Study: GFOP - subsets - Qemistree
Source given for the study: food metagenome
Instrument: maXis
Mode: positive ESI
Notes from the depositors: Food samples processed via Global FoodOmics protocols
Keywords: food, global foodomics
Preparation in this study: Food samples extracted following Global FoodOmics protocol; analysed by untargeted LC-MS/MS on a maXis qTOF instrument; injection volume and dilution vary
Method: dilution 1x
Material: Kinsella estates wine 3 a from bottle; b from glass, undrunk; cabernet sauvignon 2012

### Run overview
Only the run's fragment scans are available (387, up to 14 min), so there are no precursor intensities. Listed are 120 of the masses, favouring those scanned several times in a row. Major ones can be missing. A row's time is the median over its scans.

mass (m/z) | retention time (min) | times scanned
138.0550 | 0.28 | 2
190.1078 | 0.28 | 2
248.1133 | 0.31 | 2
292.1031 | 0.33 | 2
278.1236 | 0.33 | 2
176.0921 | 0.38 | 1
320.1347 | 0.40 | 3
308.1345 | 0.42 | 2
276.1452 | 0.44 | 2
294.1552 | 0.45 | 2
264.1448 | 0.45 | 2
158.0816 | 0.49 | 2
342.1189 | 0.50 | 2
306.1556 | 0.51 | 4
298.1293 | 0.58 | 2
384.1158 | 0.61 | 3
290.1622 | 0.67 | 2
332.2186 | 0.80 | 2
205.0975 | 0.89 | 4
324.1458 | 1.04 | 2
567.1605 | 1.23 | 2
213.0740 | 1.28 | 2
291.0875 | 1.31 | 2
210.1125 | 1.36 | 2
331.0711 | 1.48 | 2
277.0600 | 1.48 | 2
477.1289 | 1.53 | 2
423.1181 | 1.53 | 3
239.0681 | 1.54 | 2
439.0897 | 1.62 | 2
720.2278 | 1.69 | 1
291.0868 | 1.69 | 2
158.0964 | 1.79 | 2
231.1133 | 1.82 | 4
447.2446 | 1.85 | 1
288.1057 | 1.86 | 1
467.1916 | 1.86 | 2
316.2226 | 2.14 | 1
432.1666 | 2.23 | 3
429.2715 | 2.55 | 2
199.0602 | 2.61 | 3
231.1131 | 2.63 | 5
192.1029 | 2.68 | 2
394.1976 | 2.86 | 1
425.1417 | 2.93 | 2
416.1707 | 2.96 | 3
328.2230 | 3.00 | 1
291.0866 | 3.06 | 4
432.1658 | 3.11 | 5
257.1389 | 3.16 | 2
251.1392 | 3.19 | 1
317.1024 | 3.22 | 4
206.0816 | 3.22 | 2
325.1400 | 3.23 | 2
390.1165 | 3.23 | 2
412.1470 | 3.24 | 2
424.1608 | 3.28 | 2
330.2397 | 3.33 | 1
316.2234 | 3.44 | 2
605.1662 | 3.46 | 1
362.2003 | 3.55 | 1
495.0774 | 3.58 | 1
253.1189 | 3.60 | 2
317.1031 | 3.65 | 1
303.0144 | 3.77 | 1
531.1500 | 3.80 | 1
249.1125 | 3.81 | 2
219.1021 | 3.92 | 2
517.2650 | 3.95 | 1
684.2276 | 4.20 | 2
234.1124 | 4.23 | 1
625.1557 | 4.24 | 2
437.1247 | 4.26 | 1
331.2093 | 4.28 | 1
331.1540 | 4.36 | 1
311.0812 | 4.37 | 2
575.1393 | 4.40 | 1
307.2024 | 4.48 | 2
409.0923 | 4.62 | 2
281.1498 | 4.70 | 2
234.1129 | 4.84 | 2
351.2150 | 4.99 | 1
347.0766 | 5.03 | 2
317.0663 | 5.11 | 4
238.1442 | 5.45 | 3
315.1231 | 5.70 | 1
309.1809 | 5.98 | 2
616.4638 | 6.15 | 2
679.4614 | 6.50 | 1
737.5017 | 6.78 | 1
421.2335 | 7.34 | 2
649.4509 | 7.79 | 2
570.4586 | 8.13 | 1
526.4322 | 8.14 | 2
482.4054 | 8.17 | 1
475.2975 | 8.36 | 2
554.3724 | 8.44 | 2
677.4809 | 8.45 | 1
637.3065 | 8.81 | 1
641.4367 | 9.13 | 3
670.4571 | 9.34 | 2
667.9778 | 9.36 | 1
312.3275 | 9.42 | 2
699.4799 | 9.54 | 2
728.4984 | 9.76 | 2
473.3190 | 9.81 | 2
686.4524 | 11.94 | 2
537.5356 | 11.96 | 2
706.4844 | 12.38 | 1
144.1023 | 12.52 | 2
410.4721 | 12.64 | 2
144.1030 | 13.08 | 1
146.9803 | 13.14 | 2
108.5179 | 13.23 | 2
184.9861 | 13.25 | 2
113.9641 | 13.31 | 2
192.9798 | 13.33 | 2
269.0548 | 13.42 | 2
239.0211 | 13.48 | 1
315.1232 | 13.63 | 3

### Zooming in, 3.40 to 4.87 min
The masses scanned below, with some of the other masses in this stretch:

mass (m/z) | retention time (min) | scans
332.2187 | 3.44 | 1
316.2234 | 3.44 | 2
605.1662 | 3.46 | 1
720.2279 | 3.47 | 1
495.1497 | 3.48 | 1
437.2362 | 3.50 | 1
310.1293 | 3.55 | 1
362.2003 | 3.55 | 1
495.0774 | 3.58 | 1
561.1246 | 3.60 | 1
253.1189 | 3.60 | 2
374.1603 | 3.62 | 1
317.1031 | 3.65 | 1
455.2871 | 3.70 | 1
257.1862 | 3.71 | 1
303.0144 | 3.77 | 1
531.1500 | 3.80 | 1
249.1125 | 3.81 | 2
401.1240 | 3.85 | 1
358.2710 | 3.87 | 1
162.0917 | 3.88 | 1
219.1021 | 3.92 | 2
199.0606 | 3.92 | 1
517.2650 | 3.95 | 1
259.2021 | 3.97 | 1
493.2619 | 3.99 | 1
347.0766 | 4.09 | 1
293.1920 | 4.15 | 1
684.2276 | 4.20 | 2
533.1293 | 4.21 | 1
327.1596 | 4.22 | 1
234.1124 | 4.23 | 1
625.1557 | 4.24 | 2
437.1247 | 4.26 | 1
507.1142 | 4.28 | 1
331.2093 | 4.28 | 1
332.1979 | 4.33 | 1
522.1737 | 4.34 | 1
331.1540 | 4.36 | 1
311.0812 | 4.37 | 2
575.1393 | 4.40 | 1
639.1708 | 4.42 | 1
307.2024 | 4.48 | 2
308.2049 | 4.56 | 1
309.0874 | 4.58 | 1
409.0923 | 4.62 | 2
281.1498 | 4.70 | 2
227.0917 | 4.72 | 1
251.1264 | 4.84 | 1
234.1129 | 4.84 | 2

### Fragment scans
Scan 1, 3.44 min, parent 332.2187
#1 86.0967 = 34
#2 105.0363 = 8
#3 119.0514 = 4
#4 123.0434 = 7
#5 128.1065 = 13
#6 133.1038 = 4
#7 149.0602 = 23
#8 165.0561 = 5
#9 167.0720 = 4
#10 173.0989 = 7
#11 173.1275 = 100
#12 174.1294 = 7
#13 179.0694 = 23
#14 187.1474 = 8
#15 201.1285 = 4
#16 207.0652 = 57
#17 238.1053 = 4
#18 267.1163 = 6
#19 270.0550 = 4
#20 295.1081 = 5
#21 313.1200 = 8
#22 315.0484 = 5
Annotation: Composition C15H30N3O5+; not identified further. A better scan would help confirm this.

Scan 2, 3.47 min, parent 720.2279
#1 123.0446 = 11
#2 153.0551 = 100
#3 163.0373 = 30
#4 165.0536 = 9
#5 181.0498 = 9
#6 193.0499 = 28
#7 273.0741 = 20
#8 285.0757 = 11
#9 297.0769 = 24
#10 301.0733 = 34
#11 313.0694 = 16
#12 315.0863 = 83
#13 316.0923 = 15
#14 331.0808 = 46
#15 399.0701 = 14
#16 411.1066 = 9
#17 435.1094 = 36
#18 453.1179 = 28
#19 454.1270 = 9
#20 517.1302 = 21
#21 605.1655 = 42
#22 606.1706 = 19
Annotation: Best ion formula, uncertain: C37H38NO14+.
Peaks: m/z 123.0446 C7H7O2+; m/z 153.0551 C8H9O3+; m/z 181.0498 C9H9O4+; m/z 193.0499 C10H9O4+; m/z 285.0757 C16H13O5+; m/z 297.0769 C17H13O5+; m/z 301.0733 C19H11NO3+•; m/z 315.0863 C17H15O6+; m/z 331.0808 C17H15O7+; m/z 411.1066 C22H19O8+; m/z 435.1094 C24H19O8+; m/z 453.1179 C24H21O9+; m/z 605.1655 C32H29O12+ loss of C5H9NO2

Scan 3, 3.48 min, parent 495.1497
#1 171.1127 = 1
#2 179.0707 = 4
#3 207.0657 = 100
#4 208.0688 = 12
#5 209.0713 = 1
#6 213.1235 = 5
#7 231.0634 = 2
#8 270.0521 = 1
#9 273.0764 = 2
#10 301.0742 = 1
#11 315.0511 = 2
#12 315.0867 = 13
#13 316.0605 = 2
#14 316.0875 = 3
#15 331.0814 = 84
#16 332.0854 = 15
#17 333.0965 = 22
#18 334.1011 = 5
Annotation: Likely formula C23H26O12 ([M+H]+, ion C23H27O12+).
Ranked candidates for C23H26O12 [M+H]+: Peruvianoside II, COc1cc(C2CC(=O)c3c(cc(O)cc3OC3OC(CO)C(O)C(O)C3O)O2)cc(OC)c1O, p=0.07; COc1cc(C2CC(=O)c3c(O)cc(OC4OC(CO)C(O)C(O)C4O)cc3O2)cc(OC)c1O, p=0.05; not listed, p=0.88
Peaks: m/z 207.0657 C11H11O4+; m/z 315.0867 C17H15O6+ loss of C6H12O6; m/z 331.0814 C17H15O7+ loss of C6H12O5; m/z 333.0965 C17H17O7+ loss of C6H10O5

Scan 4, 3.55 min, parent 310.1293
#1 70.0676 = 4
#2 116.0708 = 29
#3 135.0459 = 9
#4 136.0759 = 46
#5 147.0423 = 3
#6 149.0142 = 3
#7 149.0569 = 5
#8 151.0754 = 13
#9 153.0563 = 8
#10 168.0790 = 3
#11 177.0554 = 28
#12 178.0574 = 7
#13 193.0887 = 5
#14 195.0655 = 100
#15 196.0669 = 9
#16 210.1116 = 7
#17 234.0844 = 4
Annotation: Likely formula C15H19NO6 ([M+H]+, ion C15H20NO6+). Class: Carboxylic acids and derivatives.
Peaks: m/z 116.0708 C5H10NO2+ loss of C10H10O4; m/z 136.0759 C8H10NO+ loss of C7H10O5; m/z 151.0754 C9H11O2+ loss of C6H9NO4; m/z 177.0554 C10H9O3+ loss of C5H11NO3; m/z 195.0655 C10H11O4+ loss of C5H9NO2

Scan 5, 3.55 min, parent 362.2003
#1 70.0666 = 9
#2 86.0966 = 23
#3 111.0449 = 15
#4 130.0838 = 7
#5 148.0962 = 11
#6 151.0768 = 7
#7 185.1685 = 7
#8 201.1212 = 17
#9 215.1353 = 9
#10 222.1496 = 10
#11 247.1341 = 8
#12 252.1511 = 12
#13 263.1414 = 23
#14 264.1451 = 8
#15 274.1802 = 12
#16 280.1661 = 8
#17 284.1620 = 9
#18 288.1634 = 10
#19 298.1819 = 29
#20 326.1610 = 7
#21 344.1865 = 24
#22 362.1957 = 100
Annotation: By mass alone: 111.0449 C6H7O2+, 86.0966 C5H12N+. Often a marker: 86.0966 (leucine or isoleucine immonium); isomers are possible.

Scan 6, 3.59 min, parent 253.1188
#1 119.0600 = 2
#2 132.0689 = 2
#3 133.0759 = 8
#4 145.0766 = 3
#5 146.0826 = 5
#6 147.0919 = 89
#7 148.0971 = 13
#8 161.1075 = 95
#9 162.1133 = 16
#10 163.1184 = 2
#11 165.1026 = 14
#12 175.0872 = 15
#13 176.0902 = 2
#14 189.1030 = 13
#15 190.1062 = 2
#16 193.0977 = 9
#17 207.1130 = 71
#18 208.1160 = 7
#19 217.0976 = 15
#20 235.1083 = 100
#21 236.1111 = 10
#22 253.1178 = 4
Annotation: Likely formula C12H16N2O4 ([M+H]+, ion C12H17N2O4+).
Ranked candidates for C12H16N2O4 [M+H]+: 3-ethyl-2,5-pyrazinedipropanoic acid, CCc1nc(CCC(=O)O)cnc1CCC(=O)O, p=0.43; Cc1nc(CCC(=O)O)c(C)nc1CCC(=O)O, p=0.11; O=C(O)CCCc1cnc(CCCC(=O)O)cn1 (in silico), p=0.03; not listed, p=0.43
Peaks: m/z 133.0759 C8H9N2+ loss of C4H8O4; m/z 147.0919 C9H11N2+ loss of C3H6O4; m/z 161.1075 C10H13N2+ loss of C2H4O4; m/z 165.1026 C9H13N2O+ loss of C3H4O3; m/z 175.0872 C10H11N2O+ loss of C2H6O3; m/z 189.1030 C11H13N2O+ loss of CH2O2 + H2O; m/z 193.0977 C10H13N2O2+ loss of C2H4O2; m/z 207.1130 C11H15N2O2+ loss of CH2O2; m/z 217.0976 C12H13N2O2+ loss of 2 H2O; m/z 235.1083 C12H15N2O3+ loss of H2O; m/z 253.1178 C12H17N2O4+ precursor

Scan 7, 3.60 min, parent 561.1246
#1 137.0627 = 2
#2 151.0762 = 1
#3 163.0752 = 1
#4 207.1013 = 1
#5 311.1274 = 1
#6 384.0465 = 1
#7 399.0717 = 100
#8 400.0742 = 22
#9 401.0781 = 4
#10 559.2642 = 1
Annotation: Likely formula C26H24O14 ([M+H]+, ion C26H25O14+).
Ranked candidates for C26H24O14 [M+H]+: COc1cc(-c2oc3cc(=O)cc4oc(O)c(C=O)c(c2OC2OC(CO)C(O)C(O)C2O)c43)cc(OC)c1O, p=0.43; COc1cc(-c2oc3cc(=O)cc4oc(C(=O)O)cc(c2OC2OC(CO)C(O)C(O)C2O)c43)cc(OC)c1O, p=0.14; not listed, p=0.43
Peaks: m/z 399.0717 C20H15O9+ loss of C6H10O5

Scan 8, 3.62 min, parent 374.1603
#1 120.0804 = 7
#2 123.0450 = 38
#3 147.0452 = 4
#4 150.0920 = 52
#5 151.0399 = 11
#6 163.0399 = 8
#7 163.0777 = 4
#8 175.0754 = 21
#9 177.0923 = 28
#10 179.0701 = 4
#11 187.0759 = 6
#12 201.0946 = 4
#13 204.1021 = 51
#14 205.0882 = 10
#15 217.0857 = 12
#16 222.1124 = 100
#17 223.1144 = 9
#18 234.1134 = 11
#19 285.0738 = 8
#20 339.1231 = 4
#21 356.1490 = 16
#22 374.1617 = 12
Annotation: Likely formula C20H23NO6 ([M+H]+, ion C20H24NO6+). Class: Flavonoids.
Ranked candidates for C20H23NO6 [M+H]+: Oc1ccc(C2Oc3cc(O)c(C4CCCCN4)c(O)c3CC2O)cc1O (in silico), p=0.08; Oc1ccc(C2Oc3c(c(O)cc(O)c3C3CCCCN3)CC2O)cc1O (in silico), p=0.04; not listed, p=0.88
Peaks: m/z 120.0804 C8H10N+; m/z 123.0450 C7H7O2+; m/z 150.0920 C9H12NO+; m/z 151.0399 C8H7O3+; m/z 163.0399 C9H7O3+; m/z 175.0754 C11H11O2+ loss of C9H13NO4; m/z 177.0923 C11H13O2+ loss of C9H11NO4; m/z 179.0701 C10H11O3+ loss of C10H13NO3; m/z 187.0759 C12H11O2+ loss of C8H13NO4; m/z 204.1021 C12H14NO2+ loss of C8H10O4; m/z 217.0857 C13H13O3+ loss of C7H11NO3; m/z 222.1124 C12H16NO3+ loss of C8H8O3; m/z 234.1134 C13H16NO3+ loss of C7H8O3; m/z 339.1231 C20H19O5+ loss of H2O + NH3; m/z 356.1490 C20H22NO5+ loss of H2O; m/z 374.1617 C20H24NO6+ precursor

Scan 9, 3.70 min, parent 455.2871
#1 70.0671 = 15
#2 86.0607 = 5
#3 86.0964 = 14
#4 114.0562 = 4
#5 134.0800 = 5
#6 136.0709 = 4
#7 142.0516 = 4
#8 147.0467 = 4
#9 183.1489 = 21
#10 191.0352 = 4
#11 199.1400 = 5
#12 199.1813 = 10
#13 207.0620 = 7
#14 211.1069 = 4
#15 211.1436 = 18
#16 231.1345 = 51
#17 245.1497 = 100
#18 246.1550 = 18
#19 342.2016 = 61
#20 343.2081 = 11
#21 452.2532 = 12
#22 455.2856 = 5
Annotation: Likely formula C22H38N4O6 ([M+H]+, ion C22H39N4O6+).
Peaks: m/z 86.0607 C4H8NO+; m/z 86.0964 C5H12N+; m/z 183.1489 C10H19N2O+; m/z 199.1813 C11H23N2O+; m/z 207.0620 C6H11N2O6+; m/z 211.1436 C11H19N2O2+; m/z 231.1345 C10H19N2O4+; m/z 245.1497 C11H21N2O4+; m/z 455.2856 C22H39N4O6+ precursor

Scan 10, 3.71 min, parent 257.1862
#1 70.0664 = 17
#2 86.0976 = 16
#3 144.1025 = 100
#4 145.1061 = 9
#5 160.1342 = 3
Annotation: Likely formula C13H24N2O3 ([M+H]+, ion C13H25N2O3+). Class: Carboxylic acids and derivatives.
Ranked candidates for C13H24N2O3 [M+H]+: CCOC(=O)C1CCCN1C(=O)C(N)C(C)CC, p=0.08; CCOC(=O)C1CCCN1C(=O)C(N)CC(C)C (in silico), p=0.07; not listed, p=0.85
Peaks: m/z 144.1025 C7H14NO2+ loss of C6H11NO

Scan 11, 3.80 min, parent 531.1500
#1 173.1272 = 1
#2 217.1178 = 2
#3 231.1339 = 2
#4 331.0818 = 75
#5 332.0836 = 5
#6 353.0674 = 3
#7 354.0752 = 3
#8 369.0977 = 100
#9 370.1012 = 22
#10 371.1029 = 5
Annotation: Best ion formula, uncertain: C26H27O12+. Class: Flavonoids.
Peaks: m/z 331.0818 C17H15O7+; m/z 369.0977 C20H17O7+ loss of C6H10O5

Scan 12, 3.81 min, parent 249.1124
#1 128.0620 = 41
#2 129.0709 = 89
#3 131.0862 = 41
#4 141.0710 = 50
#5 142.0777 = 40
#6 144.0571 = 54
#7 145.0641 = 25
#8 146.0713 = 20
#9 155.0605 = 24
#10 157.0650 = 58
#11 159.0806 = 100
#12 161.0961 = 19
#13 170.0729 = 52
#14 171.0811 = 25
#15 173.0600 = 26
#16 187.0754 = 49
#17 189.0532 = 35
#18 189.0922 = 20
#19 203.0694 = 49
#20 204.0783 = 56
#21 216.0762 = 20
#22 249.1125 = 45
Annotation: Composition C14H17O4+; not identified further.
Peaks: m/z 128.0620 C10H8+•; m/z 129.0709 C10H9+ loss of C4H8O4; m/z 131.0862 C10H11+ loss of C4H6O4; m/z 141.0710 C11H9+ loss of C3H8O4; m/z 142.0777 C11H10+•; m/z 144.0571 C10H8O+•; m/z 145.0641 C10H9O+ loss of C4H8O3; m/z 157.0650 C11H9O+ loss of C3H8O3; m/z 159.0806 C11H11O+ loss of C3H6O3; m/z 161.0961 C11H13O+ loss of C3H4O3; m/z 170.0729 C12H10O+•; m/z 171.0811 C12H11O+ loss of C2H6O3; m/z 173.0600 C11H9O2+ loss of C3H8O2; m/z 187.0754 C12H11O2+ loss of C2H6O2; m/z 189.0922 C12H13O2+ loss of C2H4O2; m/z 204.0783 C12H12O3+•; m/z 249.1125 C14H17O4+ precursor

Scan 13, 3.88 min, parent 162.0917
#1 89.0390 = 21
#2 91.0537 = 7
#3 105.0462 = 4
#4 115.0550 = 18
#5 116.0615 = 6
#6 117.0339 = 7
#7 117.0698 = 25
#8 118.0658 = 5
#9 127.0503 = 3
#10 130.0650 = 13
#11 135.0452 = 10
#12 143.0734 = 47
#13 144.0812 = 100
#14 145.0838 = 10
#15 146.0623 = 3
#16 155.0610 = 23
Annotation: [M+H]+ of C10H11NO, probably Indole-3-ethanol, OCCc1c[nH]c2ccccc12. Class: Indoles and derivatives.
Ranked candidates for C10H11NO [M+H]+: Indole-3-ethanol, OCCc1c[nH]c2ccccc12, p=0.75; not listed, p=0.25
Peaks: m/z 89.0390 C7H5+ loss of C3H7NO; m/z 91.0537 C7H7+ loss of C3H5NO; m/z 115.0550 C9H7+ loss of CH5NO; m/z 117.0339 C8H5O+ loss of C2H7N; m/z 117.0698 C9H9+ loss of CH3NO; m/z 118.0658 C8H8N+ loss of C2H4O; m/z 130.0650 C9H8N+ indolylmethyl (quinolinium); m/z 143.0734 C10H9N+•; m/z 144.0812 C10H10N+ loss of H2O

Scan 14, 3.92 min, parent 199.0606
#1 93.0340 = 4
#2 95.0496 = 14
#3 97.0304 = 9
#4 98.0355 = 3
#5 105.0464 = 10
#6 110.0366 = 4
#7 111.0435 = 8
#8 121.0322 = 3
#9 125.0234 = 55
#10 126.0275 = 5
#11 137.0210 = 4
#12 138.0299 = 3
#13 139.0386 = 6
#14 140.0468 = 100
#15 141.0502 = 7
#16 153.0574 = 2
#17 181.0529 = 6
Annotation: [M+H]+ of C9H10O5; probably Syringic acid, COc1cc(C(=O)O)cc(OC)c1O or a near isomer. Class: Benzene and substituted derivatives.
Ranked candidates for C9H10O5 [M+H]+: Syringic acid, COc1cc(C(=O)O)cc(OC)c1O, p=0.37; not listed, p=0.63
Peaks: m/z 95.0496 C6H7O+ loss of C3H4O4; m/z 111.0435 C6H7O2+ loss of C3H4O3; m/z 125.0234 C6H5O3+ loss of C3H6O2; m/z 139.0386 C7H7O3+ loss of C2H4O2; m/z 140.0468 C7H8O3+•

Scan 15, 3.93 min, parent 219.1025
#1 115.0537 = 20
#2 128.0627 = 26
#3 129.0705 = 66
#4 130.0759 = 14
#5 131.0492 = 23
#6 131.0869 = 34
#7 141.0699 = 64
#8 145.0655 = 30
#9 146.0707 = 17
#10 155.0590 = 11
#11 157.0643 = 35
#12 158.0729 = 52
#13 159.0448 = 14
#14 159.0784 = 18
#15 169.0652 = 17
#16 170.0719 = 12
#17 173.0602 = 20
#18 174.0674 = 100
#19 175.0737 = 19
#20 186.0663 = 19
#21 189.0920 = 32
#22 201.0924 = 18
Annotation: Composition C13H15O3+; not identified further.
Peaks: m/z 115.0537 C9H7+ loss of C4H8O3; m/z 128.0627 C10H8+•; m/z 129.0705 C10H9+ loss of C3H6O3; m/z 131.0492 C9H7O+ loss of C4H8O2; m/z 141.0699 C11H9+ loss of C2H6O3; m/z 145.0655 C10H9O+ loss of C3H6O2; m/z 157.0643 C11H9O+ loss of C2H6O2; m/z 158.0729 C11H10O+•; m/z 159.0448 C10H7O2+ loss of C3H8O; m/z 169.0652 C12H9O+; m/z 173.0602 C11H9O2+ loss of C2H6O; m/z 174.0674 C11H10O2+•; m/z 189.0920 C12H13O2+ loss of CH2O

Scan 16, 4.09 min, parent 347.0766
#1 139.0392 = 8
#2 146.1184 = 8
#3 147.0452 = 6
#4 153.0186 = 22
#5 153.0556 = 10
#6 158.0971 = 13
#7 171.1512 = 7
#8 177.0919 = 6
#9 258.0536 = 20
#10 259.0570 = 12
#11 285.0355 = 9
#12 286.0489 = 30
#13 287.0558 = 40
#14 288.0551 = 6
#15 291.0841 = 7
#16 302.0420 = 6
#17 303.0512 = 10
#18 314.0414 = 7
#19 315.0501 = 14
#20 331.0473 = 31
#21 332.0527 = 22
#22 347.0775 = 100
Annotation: Neutral losses: CH4O to 315.0501, C2H4O2 to 287.0558. By mass alone: 146.1184 C7H16NO2+, 139.0392 C7H7O3+.

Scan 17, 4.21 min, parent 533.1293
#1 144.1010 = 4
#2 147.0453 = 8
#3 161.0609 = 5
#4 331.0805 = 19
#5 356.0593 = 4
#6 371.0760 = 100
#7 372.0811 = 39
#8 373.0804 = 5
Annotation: Likely formula C25H24O13 ([M+H]+, ion C25H25O13+).
Ranked candidates for C25H24O13 [M+H]+: Oxovitisin A, COc1cc(-c2oc3cc(=O)cc4oc(O)cc(c2OC2OC(CO)C(O)C(O)C2O)c43)cc(OC)c1O, p=0.44; not listed, p=0.56
Peaks: m/z 147.0453 C9H7O2+; m/z 161.0609 C10H9O2+; m/z 371.0760 C19H15O8+ loss of C6H10O5

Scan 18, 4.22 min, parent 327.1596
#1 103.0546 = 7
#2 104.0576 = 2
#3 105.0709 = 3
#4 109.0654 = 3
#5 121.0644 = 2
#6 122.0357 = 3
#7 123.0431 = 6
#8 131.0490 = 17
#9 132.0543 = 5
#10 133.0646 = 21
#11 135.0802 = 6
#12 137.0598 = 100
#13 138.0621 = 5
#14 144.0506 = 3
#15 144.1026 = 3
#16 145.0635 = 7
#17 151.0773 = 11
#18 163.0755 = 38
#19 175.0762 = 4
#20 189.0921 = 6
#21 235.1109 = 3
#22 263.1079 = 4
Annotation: Composition C20H23O4+; not identified further.
Peaks: m/z 103.0546 C8H7+; m/z 131.0490 C9H7O+ loss of C11H16O3; m/z 133.0646 C9H9O+ loss of C11H14O3; m/z 135.0802 C9H11O+ loss of C11H12O3; m/z 137.0598 C8H9O2+ loss of C12H14O2; m/z 163.0755 C10H11O2+ loss of C10H12O2; m/z 175.0762 C11H11O2+ loss of C9H12O2; m/z 189.0921 C12H13O2+ loss of C8H10O2; m/z 263.1079 C18H15O2+

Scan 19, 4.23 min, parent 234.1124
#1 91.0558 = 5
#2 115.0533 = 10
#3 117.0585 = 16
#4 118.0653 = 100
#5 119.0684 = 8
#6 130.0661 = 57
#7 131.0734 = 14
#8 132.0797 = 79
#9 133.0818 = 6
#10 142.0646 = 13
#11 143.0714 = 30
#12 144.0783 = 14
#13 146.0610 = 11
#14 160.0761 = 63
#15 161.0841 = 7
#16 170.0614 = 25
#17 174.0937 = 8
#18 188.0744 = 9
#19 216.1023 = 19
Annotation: Likely formula C13H15NO3 ([M+H]+, ion C13H16NO3+). Class: Indoles and derivatives.
Ranked candidates for C13H15NO3 [M+H]+: ethyl 2-hydroxy-3-(1H-indol-2-yl)propanoate, CCOC(=O)C(O)Cc1cc2ccccc2[nH]1, p=0.17; ethyl 2-hydroxy-3-(1H-indol-3-yl)propanoate, CCOC(=O)C(O)Cc1c[nH]c2ccccc12 (in silico), p=0.12; not listed, p=0.71
Peaks: m/z 118.0653 C8H8N+ loss of C5H8O3; m/z 130.0661 C9H8N+ loss of C4H8O3; m/z 131.0734 C9H9N+•; m/z 142.0646 C10H8N+ loss of C3H8O3; m/z 143.0714 C7H11O3+ loss of C6H5N; m/z 146.0610 C9H8NO+ loss of C4H8O2; m/z 160.0761 C10H10NO+ loss of C3H6O2; m/z 216.1023 C13H14NO2+ loss of H2O

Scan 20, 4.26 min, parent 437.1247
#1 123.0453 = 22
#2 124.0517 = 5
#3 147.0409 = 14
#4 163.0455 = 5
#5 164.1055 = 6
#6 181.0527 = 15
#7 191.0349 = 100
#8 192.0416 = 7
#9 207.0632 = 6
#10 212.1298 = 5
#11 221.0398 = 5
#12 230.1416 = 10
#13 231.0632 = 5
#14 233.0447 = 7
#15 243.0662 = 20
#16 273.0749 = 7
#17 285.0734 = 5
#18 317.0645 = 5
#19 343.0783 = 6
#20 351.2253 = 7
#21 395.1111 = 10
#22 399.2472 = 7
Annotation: No confident match or formula.

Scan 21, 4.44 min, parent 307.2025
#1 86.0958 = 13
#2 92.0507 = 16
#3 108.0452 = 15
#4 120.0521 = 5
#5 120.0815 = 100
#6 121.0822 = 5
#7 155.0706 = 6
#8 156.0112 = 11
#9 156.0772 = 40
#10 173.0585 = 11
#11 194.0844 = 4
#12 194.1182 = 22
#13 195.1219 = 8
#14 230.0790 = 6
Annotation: Likely formula C17H26N2O3 ([M+H]+, ion C17H27N2O3+). Class: Carboxylic acids and derivatives. A better scan would help confirm this.
Ranked candidates for C17H26N2O3 [M+H]+: CCOC(=O)C(CC(C)C)NC(=O)C(N)Cc1ccccc1 (in silico), p=0.18; not listed, p=0.82
Peaks: m/z 86.0958 C5H12N+; m/z 108.0452 C6H6NO+ loss of C11H21NO2; m/z 120.0815 C8H10N+ loss of C9H17NO3; m/z 155.0706 C8H11O3+ loss of C9H16N2; m/z 194.1182 C11H16NO2+ loss of C6H11NO

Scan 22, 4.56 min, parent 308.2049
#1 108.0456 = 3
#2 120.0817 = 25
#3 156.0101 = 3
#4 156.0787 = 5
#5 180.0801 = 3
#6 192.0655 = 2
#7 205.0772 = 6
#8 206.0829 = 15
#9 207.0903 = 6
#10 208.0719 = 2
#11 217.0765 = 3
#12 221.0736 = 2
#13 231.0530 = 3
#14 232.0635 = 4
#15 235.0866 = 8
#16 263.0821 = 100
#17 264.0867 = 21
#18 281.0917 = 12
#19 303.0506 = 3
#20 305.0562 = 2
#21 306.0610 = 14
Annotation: Best ion formula, uncertain: C17H27N2O3+. The selected precursor is its M+1 isotope peak.

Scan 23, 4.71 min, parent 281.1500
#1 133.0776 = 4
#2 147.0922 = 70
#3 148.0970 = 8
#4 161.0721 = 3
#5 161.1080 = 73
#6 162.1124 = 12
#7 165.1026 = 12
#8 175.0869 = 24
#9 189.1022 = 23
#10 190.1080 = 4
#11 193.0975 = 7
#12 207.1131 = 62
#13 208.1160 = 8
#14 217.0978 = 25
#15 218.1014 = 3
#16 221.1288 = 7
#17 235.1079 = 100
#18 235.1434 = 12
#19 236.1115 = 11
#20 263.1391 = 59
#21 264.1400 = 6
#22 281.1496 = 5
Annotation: Likely formula C14H20N2O4 ([M+H]+, ion C14H21N2O4+).
Peaks: m/z 147.0922 C9H11N2+ loss of C5H10O4; m/z 161.1080 C10H13N2+ loss of C4H8O4; m/z 165.1026 C9H13N2O+ loss of C5H8O3; m/z 175.0869 C10H11N2O+ loss of C4H10O3; m/z 189.1022 C11H13N2O+ loss of C3H8O3; m/z 193.0975 C10H13N2O2+ loss of C4H8O2; m/z 207.1131 C11H15N2O2+ loss of C3H6O2; m/z 217.0978 C12H13N2O2+; m/z 221.1288 C12H17N2O2+ loss of C2H4O2; m/z 235.1079 C12H15N2O3+ loss of C2H6O; m/z 263.1391 C14H19N2O3+ loss of H2O; m/z 281.1496 C14H21N2O4+ precursor

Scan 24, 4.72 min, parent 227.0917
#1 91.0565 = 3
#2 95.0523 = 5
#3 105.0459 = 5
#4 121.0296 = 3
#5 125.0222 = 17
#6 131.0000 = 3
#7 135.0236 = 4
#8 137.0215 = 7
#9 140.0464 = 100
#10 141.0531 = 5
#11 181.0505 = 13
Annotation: Likely formula C11H14O5 ([M+H]+, ion C11H15O5+). This spectrum alone may not be enough to confirm it.
Ranked candidates for C11H14O5 [M+H]+: ethyl 4-hydroxy-3,5-dimethoxybenzoate, CCOC(=O)c1cc(OC)c(O)c(OC)c1, p=0.47; COc1cc(C(=O)CCO)cc(OC)c1O, p=0.06; not listed, p=0.47
Peaks: m/z 140.0464 C7H8O3+•; m/z 181.0505 C9H9O4+ loss of C2H6O

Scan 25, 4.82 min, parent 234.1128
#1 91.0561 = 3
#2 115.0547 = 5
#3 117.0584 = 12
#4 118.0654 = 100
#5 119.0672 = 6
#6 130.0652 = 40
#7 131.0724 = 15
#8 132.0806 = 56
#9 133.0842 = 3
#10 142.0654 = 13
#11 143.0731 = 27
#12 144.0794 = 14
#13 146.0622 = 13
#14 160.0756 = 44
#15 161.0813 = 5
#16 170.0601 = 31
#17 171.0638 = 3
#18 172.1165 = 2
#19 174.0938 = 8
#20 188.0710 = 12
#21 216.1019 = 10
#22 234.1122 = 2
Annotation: Likely formula C13H15NO3 ([M+H]+, ion C13H16NO3+).
Ranked candidates for C13H15NO3 [M+H]+: ethyl 2-hydroxy-3-(1H-indol-2-yl)propanoate, CCOC(=O)C(O)Cc1cc2ccccc2[nH]1, p=0.17; ethyl 2-hydroxy-3-(1H-indol-3-yl)propanoate, CCOC(=O)C(O)Cc1c[nH]c2ccccc12 (in silico), p=0.12; not listed, p=0.71
Peaks: m/z 115.0547 C9H7+ loss of C4H9NO3; m/z 117.0584 C8H7N+•; m/z 118.0654 C8H8N+ loss of C5H8O3; m/z 130.0652 C9H8N+ loss of C4H8O3; m/z 131.0724 C9H9N+•; m/z 132.0806 C9H10N+ loss of C4H6O3; m/z 142.0654 C10H8N+ loss of C3H8O3; m/z 143.0731 C10H9N+•; m/z 160.0756 C10H10NO+ loss of C3H6O2; m/z 170.0601 C11H8NO+; m/z 188.0710 C11H10NO2+ loss of C2H6O; m/z 216.1019 C13H14NO2+ loss of H2O; m/z 234.1122 C13H16NO3+ precursor

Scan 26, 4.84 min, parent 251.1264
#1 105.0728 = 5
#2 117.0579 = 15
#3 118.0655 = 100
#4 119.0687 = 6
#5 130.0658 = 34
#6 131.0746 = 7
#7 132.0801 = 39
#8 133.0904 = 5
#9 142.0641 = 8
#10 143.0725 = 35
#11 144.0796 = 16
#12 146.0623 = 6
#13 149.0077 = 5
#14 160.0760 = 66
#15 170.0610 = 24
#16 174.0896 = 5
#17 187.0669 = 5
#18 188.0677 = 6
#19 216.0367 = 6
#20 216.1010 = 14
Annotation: By mass alone: 130.0658 C9H8N+, 118.0655 C8H8N+. Often a marker: 130.0658 (indole methylene); isomers are possible.

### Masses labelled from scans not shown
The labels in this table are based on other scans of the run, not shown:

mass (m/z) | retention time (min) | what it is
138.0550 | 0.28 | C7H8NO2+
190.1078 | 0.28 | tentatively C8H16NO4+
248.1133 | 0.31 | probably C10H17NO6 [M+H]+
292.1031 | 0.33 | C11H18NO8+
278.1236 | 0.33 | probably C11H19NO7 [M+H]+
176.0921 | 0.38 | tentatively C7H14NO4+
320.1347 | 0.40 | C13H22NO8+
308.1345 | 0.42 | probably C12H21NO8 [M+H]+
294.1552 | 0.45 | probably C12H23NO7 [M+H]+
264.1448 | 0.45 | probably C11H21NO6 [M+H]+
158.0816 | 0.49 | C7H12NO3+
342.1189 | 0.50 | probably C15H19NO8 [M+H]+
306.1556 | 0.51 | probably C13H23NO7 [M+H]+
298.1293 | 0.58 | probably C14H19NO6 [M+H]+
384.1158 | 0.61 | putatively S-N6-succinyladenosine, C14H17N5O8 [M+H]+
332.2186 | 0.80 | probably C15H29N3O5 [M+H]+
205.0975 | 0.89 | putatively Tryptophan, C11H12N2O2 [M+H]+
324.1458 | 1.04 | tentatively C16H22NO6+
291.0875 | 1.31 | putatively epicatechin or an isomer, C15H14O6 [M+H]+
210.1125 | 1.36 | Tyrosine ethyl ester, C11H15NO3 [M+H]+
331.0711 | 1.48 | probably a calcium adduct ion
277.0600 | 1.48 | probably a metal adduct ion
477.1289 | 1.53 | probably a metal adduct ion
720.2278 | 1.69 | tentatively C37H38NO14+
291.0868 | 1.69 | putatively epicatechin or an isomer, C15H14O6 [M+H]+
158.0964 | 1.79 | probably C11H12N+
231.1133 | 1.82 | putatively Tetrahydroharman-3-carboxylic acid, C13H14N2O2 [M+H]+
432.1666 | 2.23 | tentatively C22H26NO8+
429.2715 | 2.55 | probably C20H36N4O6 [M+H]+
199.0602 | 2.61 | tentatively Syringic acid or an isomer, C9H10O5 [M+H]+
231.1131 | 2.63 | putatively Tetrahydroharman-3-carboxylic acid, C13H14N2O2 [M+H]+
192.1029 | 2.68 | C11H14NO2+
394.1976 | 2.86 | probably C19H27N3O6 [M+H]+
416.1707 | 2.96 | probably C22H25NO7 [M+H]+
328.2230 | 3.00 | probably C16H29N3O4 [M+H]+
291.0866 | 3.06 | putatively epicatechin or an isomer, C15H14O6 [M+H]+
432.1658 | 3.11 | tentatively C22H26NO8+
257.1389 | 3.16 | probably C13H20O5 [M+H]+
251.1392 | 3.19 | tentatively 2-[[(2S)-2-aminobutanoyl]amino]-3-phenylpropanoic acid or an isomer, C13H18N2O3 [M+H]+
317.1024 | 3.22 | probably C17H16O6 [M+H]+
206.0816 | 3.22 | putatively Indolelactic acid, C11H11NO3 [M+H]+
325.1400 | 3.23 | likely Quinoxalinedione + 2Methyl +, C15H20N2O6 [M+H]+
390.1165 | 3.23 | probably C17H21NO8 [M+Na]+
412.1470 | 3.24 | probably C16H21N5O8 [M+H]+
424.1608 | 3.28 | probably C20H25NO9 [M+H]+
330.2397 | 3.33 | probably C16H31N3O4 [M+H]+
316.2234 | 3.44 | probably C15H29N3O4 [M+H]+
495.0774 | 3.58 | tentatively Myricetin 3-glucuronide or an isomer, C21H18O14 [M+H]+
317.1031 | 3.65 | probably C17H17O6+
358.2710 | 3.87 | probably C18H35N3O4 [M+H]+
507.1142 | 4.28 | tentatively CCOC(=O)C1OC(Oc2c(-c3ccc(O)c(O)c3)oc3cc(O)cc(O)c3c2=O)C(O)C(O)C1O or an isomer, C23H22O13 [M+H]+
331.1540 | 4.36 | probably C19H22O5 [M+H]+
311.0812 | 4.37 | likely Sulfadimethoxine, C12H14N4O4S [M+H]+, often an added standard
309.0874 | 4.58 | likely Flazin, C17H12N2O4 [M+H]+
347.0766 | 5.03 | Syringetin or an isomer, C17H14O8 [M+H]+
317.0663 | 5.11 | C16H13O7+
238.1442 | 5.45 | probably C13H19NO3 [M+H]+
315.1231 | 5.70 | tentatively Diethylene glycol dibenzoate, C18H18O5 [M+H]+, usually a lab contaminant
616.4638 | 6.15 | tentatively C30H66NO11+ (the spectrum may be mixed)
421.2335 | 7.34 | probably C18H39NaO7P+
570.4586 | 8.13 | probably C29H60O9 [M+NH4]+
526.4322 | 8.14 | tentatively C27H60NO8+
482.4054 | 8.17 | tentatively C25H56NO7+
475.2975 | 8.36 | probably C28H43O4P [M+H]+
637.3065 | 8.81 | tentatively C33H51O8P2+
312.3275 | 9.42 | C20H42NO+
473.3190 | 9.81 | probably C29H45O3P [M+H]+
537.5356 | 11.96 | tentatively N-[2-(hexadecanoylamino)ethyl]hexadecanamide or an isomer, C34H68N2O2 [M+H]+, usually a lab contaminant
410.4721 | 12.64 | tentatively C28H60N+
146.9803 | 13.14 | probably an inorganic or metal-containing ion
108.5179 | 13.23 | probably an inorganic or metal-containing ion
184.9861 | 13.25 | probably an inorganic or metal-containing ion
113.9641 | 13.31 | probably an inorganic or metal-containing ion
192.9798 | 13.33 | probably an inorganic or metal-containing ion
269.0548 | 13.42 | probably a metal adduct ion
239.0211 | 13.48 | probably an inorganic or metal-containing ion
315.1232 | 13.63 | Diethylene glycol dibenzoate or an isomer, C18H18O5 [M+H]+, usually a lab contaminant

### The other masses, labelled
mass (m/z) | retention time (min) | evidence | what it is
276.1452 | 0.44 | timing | probably [M+H-H2O]+ of the molecule that gives 294.1552 (C12H23NO7)
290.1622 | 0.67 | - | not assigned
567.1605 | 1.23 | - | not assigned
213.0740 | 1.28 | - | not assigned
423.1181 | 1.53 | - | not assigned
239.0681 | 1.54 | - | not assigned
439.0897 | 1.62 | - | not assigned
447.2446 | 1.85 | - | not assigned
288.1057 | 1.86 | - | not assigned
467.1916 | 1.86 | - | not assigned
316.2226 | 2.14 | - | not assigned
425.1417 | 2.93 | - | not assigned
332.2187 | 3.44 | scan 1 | probably C15H30N3O5+
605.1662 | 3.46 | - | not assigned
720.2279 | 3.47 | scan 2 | tentatively C37H38NO14+
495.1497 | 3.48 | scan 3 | probably C23H26O12 [M+H]+
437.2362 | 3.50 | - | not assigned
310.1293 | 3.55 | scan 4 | probably C15H19NO6 [M+H]+
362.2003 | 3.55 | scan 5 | not assigned
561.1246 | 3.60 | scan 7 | probably C26H24O14 [M+H]+
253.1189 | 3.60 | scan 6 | probably C12H16N2O4 [M+H]+
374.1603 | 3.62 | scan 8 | probably C20H23NO6 [M+H]+
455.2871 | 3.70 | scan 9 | probably C22H38N4O6 [M+H]+
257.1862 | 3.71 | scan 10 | probably C13H24N2O3 [M+H]+
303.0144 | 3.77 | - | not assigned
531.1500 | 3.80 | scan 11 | tentatively C26H27O12+
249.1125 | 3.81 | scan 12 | C14H17O4+
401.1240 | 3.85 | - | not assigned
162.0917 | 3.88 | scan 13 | likely Indole-3-ethanol, C10H11NO [M+H]+
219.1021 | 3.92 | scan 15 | C13H15O3+
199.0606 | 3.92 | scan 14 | likely Syringic acid or an isomer, C9H10O5 [M+H]+
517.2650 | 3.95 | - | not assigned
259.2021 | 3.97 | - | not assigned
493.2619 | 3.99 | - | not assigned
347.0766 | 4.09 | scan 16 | not assigned
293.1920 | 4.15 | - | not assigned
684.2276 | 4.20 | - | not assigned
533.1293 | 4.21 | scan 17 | probably C25H24O13 [M+H]+
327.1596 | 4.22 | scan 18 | C20H23O4+
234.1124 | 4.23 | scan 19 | probably C13H15NO3 [M+H]+
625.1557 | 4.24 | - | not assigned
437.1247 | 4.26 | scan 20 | not assigned
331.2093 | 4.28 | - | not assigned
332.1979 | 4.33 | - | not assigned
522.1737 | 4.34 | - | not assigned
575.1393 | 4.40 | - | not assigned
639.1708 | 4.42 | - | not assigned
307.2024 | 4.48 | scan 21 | probably C17H26N2O3 [M+H]+
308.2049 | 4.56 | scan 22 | perhaps an isotope peak of C17H27N2O3+
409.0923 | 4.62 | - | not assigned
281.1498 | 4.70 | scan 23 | probably C14H20N2O4 [M+H]+
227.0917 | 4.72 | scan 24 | probably C11H14O5 [M+H]+
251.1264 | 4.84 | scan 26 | not assigned
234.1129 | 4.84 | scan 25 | probably C13H15NO3 [M+H]+
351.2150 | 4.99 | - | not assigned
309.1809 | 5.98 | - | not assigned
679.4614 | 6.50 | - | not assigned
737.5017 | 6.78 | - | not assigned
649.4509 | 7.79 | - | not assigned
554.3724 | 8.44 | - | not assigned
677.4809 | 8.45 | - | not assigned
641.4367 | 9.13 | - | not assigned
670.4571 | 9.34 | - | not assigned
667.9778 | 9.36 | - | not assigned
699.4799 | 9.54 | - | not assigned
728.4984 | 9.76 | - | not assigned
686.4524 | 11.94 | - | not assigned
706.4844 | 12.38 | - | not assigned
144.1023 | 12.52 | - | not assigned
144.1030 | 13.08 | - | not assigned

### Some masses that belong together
- At 0.45 min, 2 masses probably come from one molecule, C12H23NO7: 294.1552 [M+H]+ and 276.1452 [M+H-H2O]+.